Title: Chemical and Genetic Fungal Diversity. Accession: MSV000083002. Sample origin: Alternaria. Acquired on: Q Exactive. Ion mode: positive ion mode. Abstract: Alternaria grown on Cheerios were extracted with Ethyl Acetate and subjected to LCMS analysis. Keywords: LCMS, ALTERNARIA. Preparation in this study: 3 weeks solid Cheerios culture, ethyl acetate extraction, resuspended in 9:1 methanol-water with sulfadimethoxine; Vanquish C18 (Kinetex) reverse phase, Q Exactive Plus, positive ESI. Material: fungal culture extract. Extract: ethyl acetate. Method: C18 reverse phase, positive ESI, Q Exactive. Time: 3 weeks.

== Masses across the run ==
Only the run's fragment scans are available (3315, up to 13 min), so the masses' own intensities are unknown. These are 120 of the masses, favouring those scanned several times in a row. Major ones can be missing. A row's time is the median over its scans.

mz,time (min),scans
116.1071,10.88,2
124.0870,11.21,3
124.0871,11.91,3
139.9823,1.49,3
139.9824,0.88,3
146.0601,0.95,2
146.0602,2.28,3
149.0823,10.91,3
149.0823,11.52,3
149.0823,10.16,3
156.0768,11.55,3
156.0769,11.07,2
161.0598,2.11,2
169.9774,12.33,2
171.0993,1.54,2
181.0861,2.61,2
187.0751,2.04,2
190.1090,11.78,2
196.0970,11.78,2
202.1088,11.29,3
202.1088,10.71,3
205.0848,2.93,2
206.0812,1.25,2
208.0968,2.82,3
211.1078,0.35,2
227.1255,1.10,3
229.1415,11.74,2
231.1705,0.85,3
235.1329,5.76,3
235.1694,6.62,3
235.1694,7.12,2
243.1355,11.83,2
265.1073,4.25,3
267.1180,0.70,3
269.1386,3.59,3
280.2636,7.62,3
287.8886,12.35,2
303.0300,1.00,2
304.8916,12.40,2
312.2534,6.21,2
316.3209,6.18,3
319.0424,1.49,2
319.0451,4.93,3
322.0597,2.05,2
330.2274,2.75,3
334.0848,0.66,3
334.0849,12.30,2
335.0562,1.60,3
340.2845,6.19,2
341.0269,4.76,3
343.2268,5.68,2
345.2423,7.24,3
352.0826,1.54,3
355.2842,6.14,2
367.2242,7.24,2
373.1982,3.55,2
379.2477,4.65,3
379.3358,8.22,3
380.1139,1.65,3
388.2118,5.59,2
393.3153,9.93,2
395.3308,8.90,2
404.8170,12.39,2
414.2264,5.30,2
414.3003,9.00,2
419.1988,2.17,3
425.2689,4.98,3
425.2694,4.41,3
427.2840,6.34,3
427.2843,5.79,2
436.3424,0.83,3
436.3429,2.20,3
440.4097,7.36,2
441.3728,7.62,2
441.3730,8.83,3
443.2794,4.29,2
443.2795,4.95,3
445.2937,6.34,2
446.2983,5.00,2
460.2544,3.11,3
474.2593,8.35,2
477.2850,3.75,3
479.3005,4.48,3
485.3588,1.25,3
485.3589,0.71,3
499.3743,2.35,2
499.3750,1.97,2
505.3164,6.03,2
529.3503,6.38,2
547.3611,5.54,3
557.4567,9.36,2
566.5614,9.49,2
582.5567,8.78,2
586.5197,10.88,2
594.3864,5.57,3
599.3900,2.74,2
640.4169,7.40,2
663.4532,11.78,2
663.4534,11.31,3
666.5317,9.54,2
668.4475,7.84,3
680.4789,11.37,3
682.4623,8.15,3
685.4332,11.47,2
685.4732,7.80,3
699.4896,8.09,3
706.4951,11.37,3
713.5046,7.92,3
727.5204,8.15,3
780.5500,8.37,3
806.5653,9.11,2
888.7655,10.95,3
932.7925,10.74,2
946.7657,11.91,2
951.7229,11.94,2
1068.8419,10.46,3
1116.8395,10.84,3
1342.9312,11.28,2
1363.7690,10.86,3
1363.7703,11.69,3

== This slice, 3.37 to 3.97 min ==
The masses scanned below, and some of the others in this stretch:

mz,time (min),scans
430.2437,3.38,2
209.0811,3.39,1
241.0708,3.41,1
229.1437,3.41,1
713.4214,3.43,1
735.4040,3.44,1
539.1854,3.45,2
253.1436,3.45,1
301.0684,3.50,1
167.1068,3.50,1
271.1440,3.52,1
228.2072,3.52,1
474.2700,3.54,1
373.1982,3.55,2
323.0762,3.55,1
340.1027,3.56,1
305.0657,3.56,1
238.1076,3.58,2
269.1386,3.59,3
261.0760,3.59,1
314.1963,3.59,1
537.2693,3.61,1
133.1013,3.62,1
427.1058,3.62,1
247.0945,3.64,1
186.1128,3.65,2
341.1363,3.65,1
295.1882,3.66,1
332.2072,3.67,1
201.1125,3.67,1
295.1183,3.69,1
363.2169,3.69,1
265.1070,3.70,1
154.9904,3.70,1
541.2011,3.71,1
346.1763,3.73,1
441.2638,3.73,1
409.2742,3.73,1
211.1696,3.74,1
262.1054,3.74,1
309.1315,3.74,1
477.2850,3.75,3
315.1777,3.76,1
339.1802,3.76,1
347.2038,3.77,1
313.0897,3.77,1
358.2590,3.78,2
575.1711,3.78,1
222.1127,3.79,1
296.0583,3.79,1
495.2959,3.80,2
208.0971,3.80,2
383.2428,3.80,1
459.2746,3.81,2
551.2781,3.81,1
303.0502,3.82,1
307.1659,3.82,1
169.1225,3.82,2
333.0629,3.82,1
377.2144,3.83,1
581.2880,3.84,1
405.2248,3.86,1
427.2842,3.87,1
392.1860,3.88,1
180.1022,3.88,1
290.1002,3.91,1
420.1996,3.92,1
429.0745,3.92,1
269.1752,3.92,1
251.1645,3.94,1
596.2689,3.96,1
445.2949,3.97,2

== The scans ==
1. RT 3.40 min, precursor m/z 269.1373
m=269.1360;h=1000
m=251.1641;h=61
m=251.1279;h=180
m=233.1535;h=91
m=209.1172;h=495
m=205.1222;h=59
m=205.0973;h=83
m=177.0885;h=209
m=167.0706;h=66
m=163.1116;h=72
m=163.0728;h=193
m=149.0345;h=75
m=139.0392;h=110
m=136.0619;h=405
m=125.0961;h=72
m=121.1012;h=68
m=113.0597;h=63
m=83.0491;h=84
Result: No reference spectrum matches. No confident formula. Mass differences fit H2O to 251.1279, C2H4O2 to 209.1172, CH2O2 + H2O to 205.1222. Fragments with one fitting formula: 167.0706 C9H11O3+, 163.1116 C11H15O+, 139.0392 C7H7O3+, 136.0619 C5H6N5+, 125.0961 C8H13O+, 121.1012 C9H13+, 113.0597 C6H9O2+, 83.0491 C5H7O+. Possible markers: 136.0619 (protonated adenine).

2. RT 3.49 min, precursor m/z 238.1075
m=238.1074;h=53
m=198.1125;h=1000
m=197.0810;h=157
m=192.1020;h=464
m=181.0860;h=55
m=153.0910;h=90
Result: C12H16NO4+; most likely C12H15NO4 as [M+H]+. No structure assigned.
Peak formulas, by exact mass: 238.1074 C12H16NO4+ (precursor) | 197.0810 C10H13O4+ | 192.1020 C11H14NO2+ | 181.0860 C10H13O3+ | 153.0910 C9H13O2+

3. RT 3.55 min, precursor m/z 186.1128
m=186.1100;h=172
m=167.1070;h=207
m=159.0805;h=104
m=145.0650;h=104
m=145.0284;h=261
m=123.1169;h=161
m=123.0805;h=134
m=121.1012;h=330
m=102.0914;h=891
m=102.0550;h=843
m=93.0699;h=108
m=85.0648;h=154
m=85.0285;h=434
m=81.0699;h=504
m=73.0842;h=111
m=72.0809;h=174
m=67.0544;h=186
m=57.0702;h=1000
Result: C9H16NO3+; most likely C9H15NO3 as [M+H]+. No structure assigned.
Ranked candidates for C9H15NO3 [M+H]+: 7% CC(=O)CC(=O)NC(=O)CC(C)C (in silico) | 6% 2-methyl-N-(3-oxobutanoyl)butanamide, CCC(C)C(=O)NC(=O)CC(C)=O | 4% N-(3-oxobutanoyl)pentanamide, CCCCC(=O)NC(=O)CC(C)=O | 83% something else
Peak formulas, by exact mass: 123.0805 C8H11O+ | 102.0914 C5H12NO+ | 102.0550 C4H8NO2+ | 93.0699 C7H9+ | 85.0648 C5H9O+ | 85.0285 C4H5O2+ | 81.0699 C6H9+ | 72.0809 C4H10N+ | 67.0544 C5H7+ | 57.0702 C4H9+

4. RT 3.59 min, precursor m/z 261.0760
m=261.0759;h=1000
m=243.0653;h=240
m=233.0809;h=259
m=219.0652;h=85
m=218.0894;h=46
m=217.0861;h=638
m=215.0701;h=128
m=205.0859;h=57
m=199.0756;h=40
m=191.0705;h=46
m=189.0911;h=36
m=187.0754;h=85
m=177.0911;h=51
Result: The ion is C14H13O5+.
Peak formulas, by exact mass: 261.0759 C14H13O5+ (precursor) | 243.0653 C14H11O4+ | 233.0809 C13H13O4+ | 219.0652 C12H11O4+ | 217.0861 C13H13O3+ | 215.0701 C13H11O3+ | 205.0859 C12H13O3+ | 199.0756 C13H11O2+ | 191.0705 C11H11O3+ | 189.0911 C12H13O2+ | 187.0754 C12H11O2+ | 177.0911 C11H13O2+

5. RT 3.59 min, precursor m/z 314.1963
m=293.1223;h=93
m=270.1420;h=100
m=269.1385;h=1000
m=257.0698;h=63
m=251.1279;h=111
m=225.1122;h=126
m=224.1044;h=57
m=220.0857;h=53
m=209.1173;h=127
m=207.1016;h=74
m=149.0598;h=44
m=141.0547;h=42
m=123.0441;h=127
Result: The ion is C16H28NO5+.
Peak formulas, by exact mass: 269.1385 C14H21O5+ | 251.1279 C14H19O4+ | 225.1122 C12H17O4+ | 209.1173 C12H17O3+ | 149.0598 C9H9O2+ | 141.0547 C7H9O3+ | 123.0441 C7H7O2+

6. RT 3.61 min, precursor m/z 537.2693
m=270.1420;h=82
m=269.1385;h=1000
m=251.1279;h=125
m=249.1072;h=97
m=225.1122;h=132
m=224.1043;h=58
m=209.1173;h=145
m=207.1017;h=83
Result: The ion is C28H41O10+. Likely class: Pyrans.
Peak formulas, by exact mass: 269.1385 C14H21O5+ | 251.1279 C14H19O4+ | 225.1122 C12H17O4+ | 209.1173 C12H17O3+ | 207.1017 C12H15O3+

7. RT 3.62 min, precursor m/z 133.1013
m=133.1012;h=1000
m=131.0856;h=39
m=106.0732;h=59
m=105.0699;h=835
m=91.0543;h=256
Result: The ion is C10H13+.
Peak formulas, by exact mass: 133.1012 C10H13+ (precursor) | 105.0699 C8H9+ | 91.0543 C7H7+

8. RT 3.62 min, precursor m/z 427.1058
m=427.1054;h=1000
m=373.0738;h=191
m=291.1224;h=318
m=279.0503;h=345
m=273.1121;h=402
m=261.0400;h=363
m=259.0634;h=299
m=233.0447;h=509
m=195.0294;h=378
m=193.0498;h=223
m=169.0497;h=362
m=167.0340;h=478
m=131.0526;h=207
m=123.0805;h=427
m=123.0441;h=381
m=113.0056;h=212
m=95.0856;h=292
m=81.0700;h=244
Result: The ion is C19H23O9S+.
Peak formulas, by exact mass: 427.1054 C19H23O9S+ (precursor) | 373.0738 C19H17O6S+ | 291.1224 C16H19O5+ | 279.0503 C13H11O7+ | 273.1121 C16H17O4+ | 261.0400 C13H9O6+ | 259.0634 C11H15O5S+ | 233.0447 C12H9O5+ | 195.0294 C9H7O5+ | 193.0498 C10H9O4+ | 169.0497 C8H9O4+ | 167.0340 C8H7O4+ | 131.0526 C6H11OS+ | 123.0805 C8H11O+ | 123.0441 C7H7O2+ | 113.0056 C5H5OS+ | 95.0856 C7H11+ | 81.0700 C6H9+

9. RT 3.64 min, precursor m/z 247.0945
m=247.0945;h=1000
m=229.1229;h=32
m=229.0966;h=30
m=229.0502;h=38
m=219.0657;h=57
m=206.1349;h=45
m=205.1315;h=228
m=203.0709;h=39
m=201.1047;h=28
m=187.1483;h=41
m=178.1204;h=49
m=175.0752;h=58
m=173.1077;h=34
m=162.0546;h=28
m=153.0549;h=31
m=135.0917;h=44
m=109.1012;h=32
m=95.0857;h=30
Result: Tentative composition C12H16NaO4+. A better scan would help confirm this.

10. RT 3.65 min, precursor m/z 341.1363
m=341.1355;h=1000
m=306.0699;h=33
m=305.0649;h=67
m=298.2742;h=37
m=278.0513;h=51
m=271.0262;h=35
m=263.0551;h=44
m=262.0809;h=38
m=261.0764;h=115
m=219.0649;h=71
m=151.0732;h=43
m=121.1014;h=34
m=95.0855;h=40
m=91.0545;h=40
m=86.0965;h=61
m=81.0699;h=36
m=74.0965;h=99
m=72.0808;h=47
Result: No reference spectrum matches. No confident formula. Fragments with one fitting formula: 121.1014 C9H13+, 95.0855 C7H11+, 91.0545 C7H7+, 86.0965 C5H12N+, 81.0699 C6H9+, 74.0965 C4H12N+, 72.0808 C4H10N+. Possible markers: 91.0545 (benzyl or tropylium), 86.0965 (leucine or isoleucine immonium).

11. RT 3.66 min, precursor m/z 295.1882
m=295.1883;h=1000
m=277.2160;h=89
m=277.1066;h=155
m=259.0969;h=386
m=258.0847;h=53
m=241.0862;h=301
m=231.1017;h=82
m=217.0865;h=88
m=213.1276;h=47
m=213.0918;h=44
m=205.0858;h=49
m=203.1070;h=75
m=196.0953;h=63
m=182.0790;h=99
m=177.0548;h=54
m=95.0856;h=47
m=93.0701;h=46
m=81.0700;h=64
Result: The ion is C15H28NaO4+. This ion alone may not settle the call.

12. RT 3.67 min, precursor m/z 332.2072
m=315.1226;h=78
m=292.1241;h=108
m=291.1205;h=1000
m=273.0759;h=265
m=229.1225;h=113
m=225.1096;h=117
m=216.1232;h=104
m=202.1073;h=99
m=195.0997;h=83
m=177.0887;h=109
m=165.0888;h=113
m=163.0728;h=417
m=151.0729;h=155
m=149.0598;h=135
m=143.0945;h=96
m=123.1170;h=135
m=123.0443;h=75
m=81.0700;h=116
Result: Tentative composition C16H30NO6+. This ion alone may not settle the call. Much of the strong signal is not assigned to this ion.

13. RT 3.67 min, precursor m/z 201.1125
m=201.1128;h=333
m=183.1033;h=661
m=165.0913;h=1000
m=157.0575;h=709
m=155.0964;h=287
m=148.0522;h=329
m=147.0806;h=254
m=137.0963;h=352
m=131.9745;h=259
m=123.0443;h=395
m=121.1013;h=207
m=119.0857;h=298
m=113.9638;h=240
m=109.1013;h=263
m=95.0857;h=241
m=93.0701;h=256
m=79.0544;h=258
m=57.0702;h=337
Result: C10H17O4+; most likely C10H16O4 as [M+H]+. No structure assigned.
Peak formulas, by exact mass: 201.1128 C10H17O4+ (precursor) | 165.0913 C10H13O2+ | 147.0806 C10H11O+ | 137.0963 C9H13O+ | 123.0443 C7H7O2+ | 121.1013 C9H13+ | 119.0857 C9H11+ | 109.1013 C8H13+ | 95.0857 C7H11+ | 93.0701 C7H9+ | 79.0544 C6H7+ | 57.0702 C4H9+

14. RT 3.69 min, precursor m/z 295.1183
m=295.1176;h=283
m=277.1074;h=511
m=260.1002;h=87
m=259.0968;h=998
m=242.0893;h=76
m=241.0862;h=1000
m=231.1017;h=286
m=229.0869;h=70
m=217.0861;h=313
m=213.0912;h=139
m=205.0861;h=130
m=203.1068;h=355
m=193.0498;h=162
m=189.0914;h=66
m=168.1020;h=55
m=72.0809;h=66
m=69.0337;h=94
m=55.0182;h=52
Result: The ion is C15H19O6+.
Peak formulas, by exact mass: 295.1176 C15H19O6+ (precursor) | 277.1074 C15H17O5+ | 259.0968 C15H15O4+ | 241.0862 C15H13O3+ | 231.1017 C14H15O3+ | 229.0869 C14H13O3+ | 217.0861 C13H13O3+ | 213.0912 C14H13O2+ | 205.0861 C12H13O3+ | 203.1068 C13H15O2+ | 193.0498 C10H9O4+ | 189.0914 C12H13O2+ | 69.0337 C4H5O+ | 55.0182 C3H3O+

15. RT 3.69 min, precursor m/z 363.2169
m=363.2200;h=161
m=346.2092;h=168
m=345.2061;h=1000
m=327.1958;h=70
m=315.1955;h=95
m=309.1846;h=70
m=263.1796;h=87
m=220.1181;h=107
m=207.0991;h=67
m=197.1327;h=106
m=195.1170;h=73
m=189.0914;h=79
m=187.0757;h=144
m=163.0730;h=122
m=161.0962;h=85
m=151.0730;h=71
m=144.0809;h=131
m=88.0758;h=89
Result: C21H31O5+; most likely C21H30O5 as [M+H]+. No structure assigned.
Ranked candidates for C21H30O5 [M+H]+: 38% 17,21-dihydroxy-5beta-pregnane-3,11,20-trione, CC12CCC(=O)CC1CCC1C2C(=O)CC2(C)C1CCC2(O)C(=O)CO | 3% COc1c(O)c2c(c(O)c1C(C)C)C(=O)CC1C(C)(C)CCCC1(O)C2 | 59% something else
Peak formulas, by exact mass: 363.2200 C21H31O5+ (precursor) | 345.2061 C21H29O4+ | 327.1958 C21H27O3+ | 315.1955 C20H27O3+ | 309.1846 C21H25O2+ | 263.1796 C20H23+ | 197.1327 C15H17+ | 195.1170 C15H15+ | 189.0914 C12H13O2+ | 187.0757 C12H11O2+ | 161.0962 C11H13O+

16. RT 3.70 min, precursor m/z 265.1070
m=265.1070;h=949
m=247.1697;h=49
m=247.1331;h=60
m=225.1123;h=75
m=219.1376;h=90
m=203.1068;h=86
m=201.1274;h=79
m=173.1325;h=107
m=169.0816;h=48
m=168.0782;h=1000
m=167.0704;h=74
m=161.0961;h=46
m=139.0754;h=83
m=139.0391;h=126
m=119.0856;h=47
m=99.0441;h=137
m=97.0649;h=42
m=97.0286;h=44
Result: The ion is C14H17O5+.
Peak formulas, by exact mass: 265.1070 C14H17O5+ (precursor) | 203.1068 C13H15O2+ | 168.0782 C9H12O3+• | 167.0704 C9H11O3+ | 161.0961 C11H13O+ | 139.0754 C8H11O2+ | 139.0391 C7H7O3+ | 119.0856 C9H11+ | 99.0441 C5H7O2+ | 97.0649 C6H9O+ | 97.0286 C5H5O2+

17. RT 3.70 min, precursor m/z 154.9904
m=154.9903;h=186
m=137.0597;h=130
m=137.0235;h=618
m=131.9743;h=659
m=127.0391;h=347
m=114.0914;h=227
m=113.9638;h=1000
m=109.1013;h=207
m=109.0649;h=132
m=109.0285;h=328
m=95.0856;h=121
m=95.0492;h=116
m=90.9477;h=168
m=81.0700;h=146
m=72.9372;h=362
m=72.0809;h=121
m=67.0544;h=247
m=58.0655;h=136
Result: Probably not a sample metabolite as such: iron adduct ion, FeC4H7N2O+.

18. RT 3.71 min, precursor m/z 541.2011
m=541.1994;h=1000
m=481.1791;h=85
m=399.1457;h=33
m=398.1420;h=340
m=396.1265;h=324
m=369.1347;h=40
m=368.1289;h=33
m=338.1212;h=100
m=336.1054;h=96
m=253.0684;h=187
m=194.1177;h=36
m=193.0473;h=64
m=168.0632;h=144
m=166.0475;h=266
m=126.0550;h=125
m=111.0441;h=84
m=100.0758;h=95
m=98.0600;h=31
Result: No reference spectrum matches. No confident formula. Mass differences fit C2H4O2 to 481.1791, C8H13NO5 to 338.1212. Fragments with one fitting formula: 126.0550 C6H8NO2+, 111.0441 C6H7O2+, 100.0758 C5H10NO+, 98.0600 C5H8NO+.

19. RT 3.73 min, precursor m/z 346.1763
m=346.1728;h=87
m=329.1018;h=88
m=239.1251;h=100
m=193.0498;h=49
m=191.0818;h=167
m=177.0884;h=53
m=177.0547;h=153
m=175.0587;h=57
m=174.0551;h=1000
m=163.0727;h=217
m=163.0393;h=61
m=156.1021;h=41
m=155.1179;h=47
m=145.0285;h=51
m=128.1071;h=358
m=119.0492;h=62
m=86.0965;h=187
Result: C18H24N3O4+; most likely C18H23N3O4 as [M+H]+. No structure assigned.
Peak formulas, by exact mass: 346.1728 C18H24N3O4+ (precursor) | 193.0498 C10H9O4+ | 191.0818 C10H11N2O2+ | 177.0547 C10H9O3+ | 174.0551 C10H8NO2+ | 163.0393 C9H7O3+ | 156.1021 C8H14NO2+ | 155.1179 C8H15N2O+ | 145.0285 C9H5O2+ | 128.1071 C7H14NO+ | 119.0492 C8H7O+ | 86.0965 C5H12N+

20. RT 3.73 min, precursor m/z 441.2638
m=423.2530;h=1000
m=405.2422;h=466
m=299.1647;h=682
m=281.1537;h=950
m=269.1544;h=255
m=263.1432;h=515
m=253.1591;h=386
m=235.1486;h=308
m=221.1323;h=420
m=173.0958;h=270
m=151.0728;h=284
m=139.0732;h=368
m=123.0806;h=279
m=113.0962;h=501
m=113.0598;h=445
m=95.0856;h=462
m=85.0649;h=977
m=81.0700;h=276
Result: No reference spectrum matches. Ranked ion formulas (unconfirmed): C27H37O5+, score 0.98. If C27H37O5+: peaks explained: 423.2530 C27H35O4+, 405.2422 C27H33O3+, 299.1647 C19H23O3+, 281.1537 C19H21O2+, 269.1544 C18H21O2+, 263.1432 C19H19O+, 253.1591 C18H21O+, 235.1486 C18H19+, 221.1323 C17H17+, 173.0958 C12H13O+, 123.0806 C8H11O+, 113.0962 C7H13O+, 113.0598 C6H9O2+, 95.0856 C7H11+, 85.0649 C5H9O+, 81.0700 C6H9+. Mass differences fit H2O to 423.2530, 2 H2O to 405.2422.

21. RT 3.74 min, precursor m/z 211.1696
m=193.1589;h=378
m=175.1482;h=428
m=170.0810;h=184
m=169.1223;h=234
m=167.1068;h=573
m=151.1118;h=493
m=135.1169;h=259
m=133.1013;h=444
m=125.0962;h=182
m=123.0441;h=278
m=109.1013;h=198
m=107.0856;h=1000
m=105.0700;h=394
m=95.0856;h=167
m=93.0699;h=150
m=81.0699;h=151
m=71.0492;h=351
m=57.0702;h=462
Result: The ion is C13H23O2+.
Peak formulas, by exact mass: 193.1589 C13H21O+ | 175.1482 C13H19+ | 169.1223 C10H17O2+ | 167.1068 C10H15O2+ | 151.1118 C10H15O+ | 135.1169 C10H15+ | 133.1013 C10H13+ | 125.0962 C8H13O+ | 109.1013 C8H13+ | 107.0856 C8H11+ | 105.0700 C8H9+ | 95.0856 C7H11+ | 93.0699 C7H9+ | 81.0699 C6H9+ | 71.0492 C4H7O+ | 57.0702 C4H9+

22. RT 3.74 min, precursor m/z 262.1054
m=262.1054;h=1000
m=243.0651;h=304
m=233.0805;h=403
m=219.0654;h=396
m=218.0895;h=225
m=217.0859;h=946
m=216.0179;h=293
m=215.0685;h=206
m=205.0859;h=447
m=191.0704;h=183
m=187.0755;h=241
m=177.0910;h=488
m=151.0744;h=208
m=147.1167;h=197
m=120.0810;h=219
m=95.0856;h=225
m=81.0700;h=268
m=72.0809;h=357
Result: C12H17NNaO4+; most likely C12H17NO4 as [M+Na]+. No structure assigned. A better scan would help confirm this.
Ranked candidates for C12H17NO4 [M+Na]+: 14% Dihydroisoflavipucine, Cc1cc2c(c(=O)[nH]1)OC(C(O)CC(C)C)O2 | 86% something else
Peak formulas, by exact mass: 262.1054 C12H17NNaO4+ (precursor) | 215.0685 C11H12NaO3+ | 205.0859 C12H13O3+ | 191.0704 C11H11O3+ | 187.0755 C12H11O2+ | 177.0910 C11H13O2+ | 147.1167 C11H15+ | 120.0810 C8H10N+ | 95.0856 C7H11+ | 81.0700 C6H9+ | 72.0809 C4H10N+

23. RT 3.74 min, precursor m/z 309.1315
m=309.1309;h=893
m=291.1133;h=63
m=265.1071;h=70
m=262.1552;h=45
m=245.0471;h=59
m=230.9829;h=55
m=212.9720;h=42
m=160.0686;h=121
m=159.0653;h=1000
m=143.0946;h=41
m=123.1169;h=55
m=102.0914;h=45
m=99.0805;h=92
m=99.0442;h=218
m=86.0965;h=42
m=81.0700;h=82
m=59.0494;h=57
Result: Tentative composition C14H22NaO6+. This ion alone may not settle the call.
Peak formulas, by exact mass: 309.1309 C14H22NaO6+ (precursor) | 159.0653 C7H11O4+ | 123.1169 C9H15+ | 99.0805 C6H11O+ | 99.0442 C5H7O2+ | 81.0700 C6H9+ | 59.0494 C3H7O+

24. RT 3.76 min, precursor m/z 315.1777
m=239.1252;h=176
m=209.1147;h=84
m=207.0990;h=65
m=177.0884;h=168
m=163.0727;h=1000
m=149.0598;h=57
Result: The ion is C12H23N6O4+. This ion alone may not settle the call.
Peak formulas, by exact mass: 239.1252 C9H15N6O2+ | 209.1147 C8H13N6O+ | 163.0727 C6H7N6+

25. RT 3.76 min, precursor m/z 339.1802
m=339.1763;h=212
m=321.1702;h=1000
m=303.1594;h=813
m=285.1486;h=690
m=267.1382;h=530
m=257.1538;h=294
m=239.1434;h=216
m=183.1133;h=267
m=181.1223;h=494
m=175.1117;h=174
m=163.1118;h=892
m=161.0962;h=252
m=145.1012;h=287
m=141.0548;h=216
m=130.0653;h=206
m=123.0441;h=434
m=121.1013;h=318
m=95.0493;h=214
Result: The ion is C18H27O6+.
Peak formulas, by exact mass: 321.1702 C18H25O5+ | 303.1594 C18H23O4+ | 285.1486 C18H21O3+ | 267.1382 C18H19O2+ | 257.1538 C17H21O2+ | 239.1434 C17H19O+ | 181.1223 C11H17O2+ | 175.1117 C12H15O+ | 163.1118 C11H15O+ | 161.0962 C11H13O+ | 145.1012 C11H13+ | 141.0548 C7H9O3+ | 123.0441 C7H7O2+ | 121.1013 C9H13+ | 95.0493 C6H7O+

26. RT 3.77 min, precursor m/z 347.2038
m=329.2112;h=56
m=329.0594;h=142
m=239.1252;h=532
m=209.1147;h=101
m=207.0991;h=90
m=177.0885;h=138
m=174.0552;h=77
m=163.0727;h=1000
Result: [M+H]+ of C13H26N6O5; best candidate, uncertain: COCNc1nc(N(COC)COC)nc(N(COC)COC)n1.
Ranked candidates for C13H26N6O5 [M+H]+: 67% COCNc1nc(N(COC)COC)nc(N(COC)COC)n1 | 33% something else
Peak formulas, by exact mass: 177.0885 C7H9N6+ | 174.0552 C10H8NO2+ | 163.0727 C6H7N6+

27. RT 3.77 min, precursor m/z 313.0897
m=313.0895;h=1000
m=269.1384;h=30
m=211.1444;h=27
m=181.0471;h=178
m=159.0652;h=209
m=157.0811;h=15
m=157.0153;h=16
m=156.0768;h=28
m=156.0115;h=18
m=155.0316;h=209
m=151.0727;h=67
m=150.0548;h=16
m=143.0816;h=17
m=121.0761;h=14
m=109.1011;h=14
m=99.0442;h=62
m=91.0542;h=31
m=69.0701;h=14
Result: C12H18NaO8+; most likely C12H18O8 as [M+Na]+. No structure assigned.
Peak formulas, by exact mass: 313.0895 C12H18NaO8+ (precursor) | 181.0471 C7H10NaO4+ | 159.0652 C7H11O4+ | 155.0316 C5H8NaO4+ | 151.0727 C7H12NaO2+ | 109.1011 C8H13+ | 99.0442 C5H7O2+ | 91.0542 C7H7+ | 69.0701 C5H9+

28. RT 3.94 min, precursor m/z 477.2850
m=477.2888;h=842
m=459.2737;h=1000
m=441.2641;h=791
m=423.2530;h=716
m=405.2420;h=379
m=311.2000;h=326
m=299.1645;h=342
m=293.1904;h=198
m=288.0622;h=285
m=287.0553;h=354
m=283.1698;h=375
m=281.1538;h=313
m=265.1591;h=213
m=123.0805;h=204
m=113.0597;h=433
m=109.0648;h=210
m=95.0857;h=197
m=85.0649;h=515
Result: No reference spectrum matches. No confident formula. Mass differences fit H2O to 459.2737, 2 H2O to 441.2641, 3 H2O to 423.2530. Fragments with one fitting formula: 123.0805 C8H11O+, 113.0597 C6H9O2+, 109.0648 C7H9O+, 95.0857 C7H11+, 85.0649 C5H9O+.

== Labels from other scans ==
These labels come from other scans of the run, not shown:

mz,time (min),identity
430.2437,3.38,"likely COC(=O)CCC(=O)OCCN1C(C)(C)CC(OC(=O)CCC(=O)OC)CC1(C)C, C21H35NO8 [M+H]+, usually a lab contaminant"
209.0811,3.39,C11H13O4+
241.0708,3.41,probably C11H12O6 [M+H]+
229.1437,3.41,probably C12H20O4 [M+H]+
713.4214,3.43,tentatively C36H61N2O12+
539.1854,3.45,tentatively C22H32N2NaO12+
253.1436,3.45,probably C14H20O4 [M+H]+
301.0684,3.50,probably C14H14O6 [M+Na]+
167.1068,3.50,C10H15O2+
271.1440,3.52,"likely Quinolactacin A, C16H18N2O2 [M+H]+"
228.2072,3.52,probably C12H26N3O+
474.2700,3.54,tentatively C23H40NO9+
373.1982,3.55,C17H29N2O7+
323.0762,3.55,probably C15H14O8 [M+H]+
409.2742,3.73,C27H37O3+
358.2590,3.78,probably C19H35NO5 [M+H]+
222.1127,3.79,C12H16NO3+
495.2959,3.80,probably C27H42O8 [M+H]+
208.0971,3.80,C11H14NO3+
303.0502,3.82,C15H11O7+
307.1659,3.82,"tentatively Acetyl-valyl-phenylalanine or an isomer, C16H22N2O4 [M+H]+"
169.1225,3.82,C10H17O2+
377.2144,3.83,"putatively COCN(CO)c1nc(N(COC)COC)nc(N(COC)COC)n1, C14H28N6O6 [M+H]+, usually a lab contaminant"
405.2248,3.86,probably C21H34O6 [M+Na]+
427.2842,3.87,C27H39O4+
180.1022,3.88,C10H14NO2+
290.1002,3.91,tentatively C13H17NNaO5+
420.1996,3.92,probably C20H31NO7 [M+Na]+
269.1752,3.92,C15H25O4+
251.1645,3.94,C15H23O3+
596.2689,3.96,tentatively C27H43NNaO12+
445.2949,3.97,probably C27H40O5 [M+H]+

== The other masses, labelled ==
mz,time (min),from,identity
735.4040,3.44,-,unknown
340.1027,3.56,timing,probably [M+NH4]+ of the molecule that gives 323.0762 (C15H14O8)
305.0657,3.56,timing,probably [M+H-H2O]+ of the molecule that gives 323.0762 (C15H14O8)
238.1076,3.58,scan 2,probably C12H15NO4 [M+H]+
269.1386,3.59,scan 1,unknown
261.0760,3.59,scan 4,C14H13O5+
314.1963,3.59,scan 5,C16H28NO5+
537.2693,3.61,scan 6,C28H41O10+
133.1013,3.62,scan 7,C10H13+
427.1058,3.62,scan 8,C19H23O9S+
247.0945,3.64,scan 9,tentatively C12H16NaO4+
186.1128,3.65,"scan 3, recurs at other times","probably C9H15NO3 [M+H]+ (perhaps background, or a peak's tail)"
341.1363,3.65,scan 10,unknown
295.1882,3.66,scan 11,probably C15H28NaO4+
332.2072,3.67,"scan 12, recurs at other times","tentatively C16H30NO6+ (the spectrum may be mixed) (perhaps background, or a peak's tail)"
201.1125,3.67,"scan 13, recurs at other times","probably C10H16O4 [M+H]+ (perhaps background, or a peak's tail)"
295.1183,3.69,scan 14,C15H19O6+
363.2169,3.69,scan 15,probably C21H30O5 [M+H]+
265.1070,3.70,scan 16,C14H17O5+
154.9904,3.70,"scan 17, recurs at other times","probably an iron adduct ion (perhaps background, or a peak's tail)"
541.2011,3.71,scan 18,unknown
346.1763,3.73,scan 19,probably C18H23N3O4 [M+H]+
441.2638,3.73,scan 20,unknown
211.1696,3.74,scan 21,C13H23O2+
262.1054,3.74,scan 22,probably C12H17NO4 [M+Na]+
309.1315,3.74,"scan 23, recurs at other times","tentatively C14H22NaO6+ (perhaps background, or a peak's tail)"
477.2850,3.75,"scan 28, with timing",probably [M+H-H2O]+ of the molecule that gives 495.2959 (C27H42O8)
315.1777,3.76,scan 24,probably C12H23N6O4+
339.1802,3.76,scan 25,C18H27O6+
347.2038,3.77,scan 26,"tentatively COCNc1nc(N(COC)COC)nc(N(COC)COC)n1, C13H26N6O5 [M+H]+, usually a lab contaminant"
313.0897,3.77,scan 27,probably C12H18O8 [M+Na]+
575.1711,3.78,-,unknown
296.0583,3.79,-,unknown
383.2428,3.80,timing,probably [M+H]+ of the molecule that gives 405.2248 (C21H34O6)
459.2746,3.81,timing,probably [M+H-2H2O]+ of the molecule that gives 495.2959 (C27H42O8)
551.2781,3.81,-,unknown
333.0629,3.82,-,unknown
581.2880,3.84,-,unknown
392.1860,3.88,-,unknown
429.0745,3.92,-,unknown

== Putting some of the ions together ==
- At 3.55 min, 3 masses probably come from one molecule, C15H14O8: 323.0762 [M+H]+, 340.1027 [M+NH4]+ and 305.0657 [M+H-H2O]+.
- At 3.80 min, 3 masses probably come from one molecule, C27H42O8: 495.2959 [M+H]+, 477.2850 [M+H-H2O]+ and 459.2746 [M+H-2H2O]+.
- At 3.86 min, 2 masses probably come from one molecule, C21H34O6: 405.2248 [M+Na]+ and 383.2428 [M+H]+.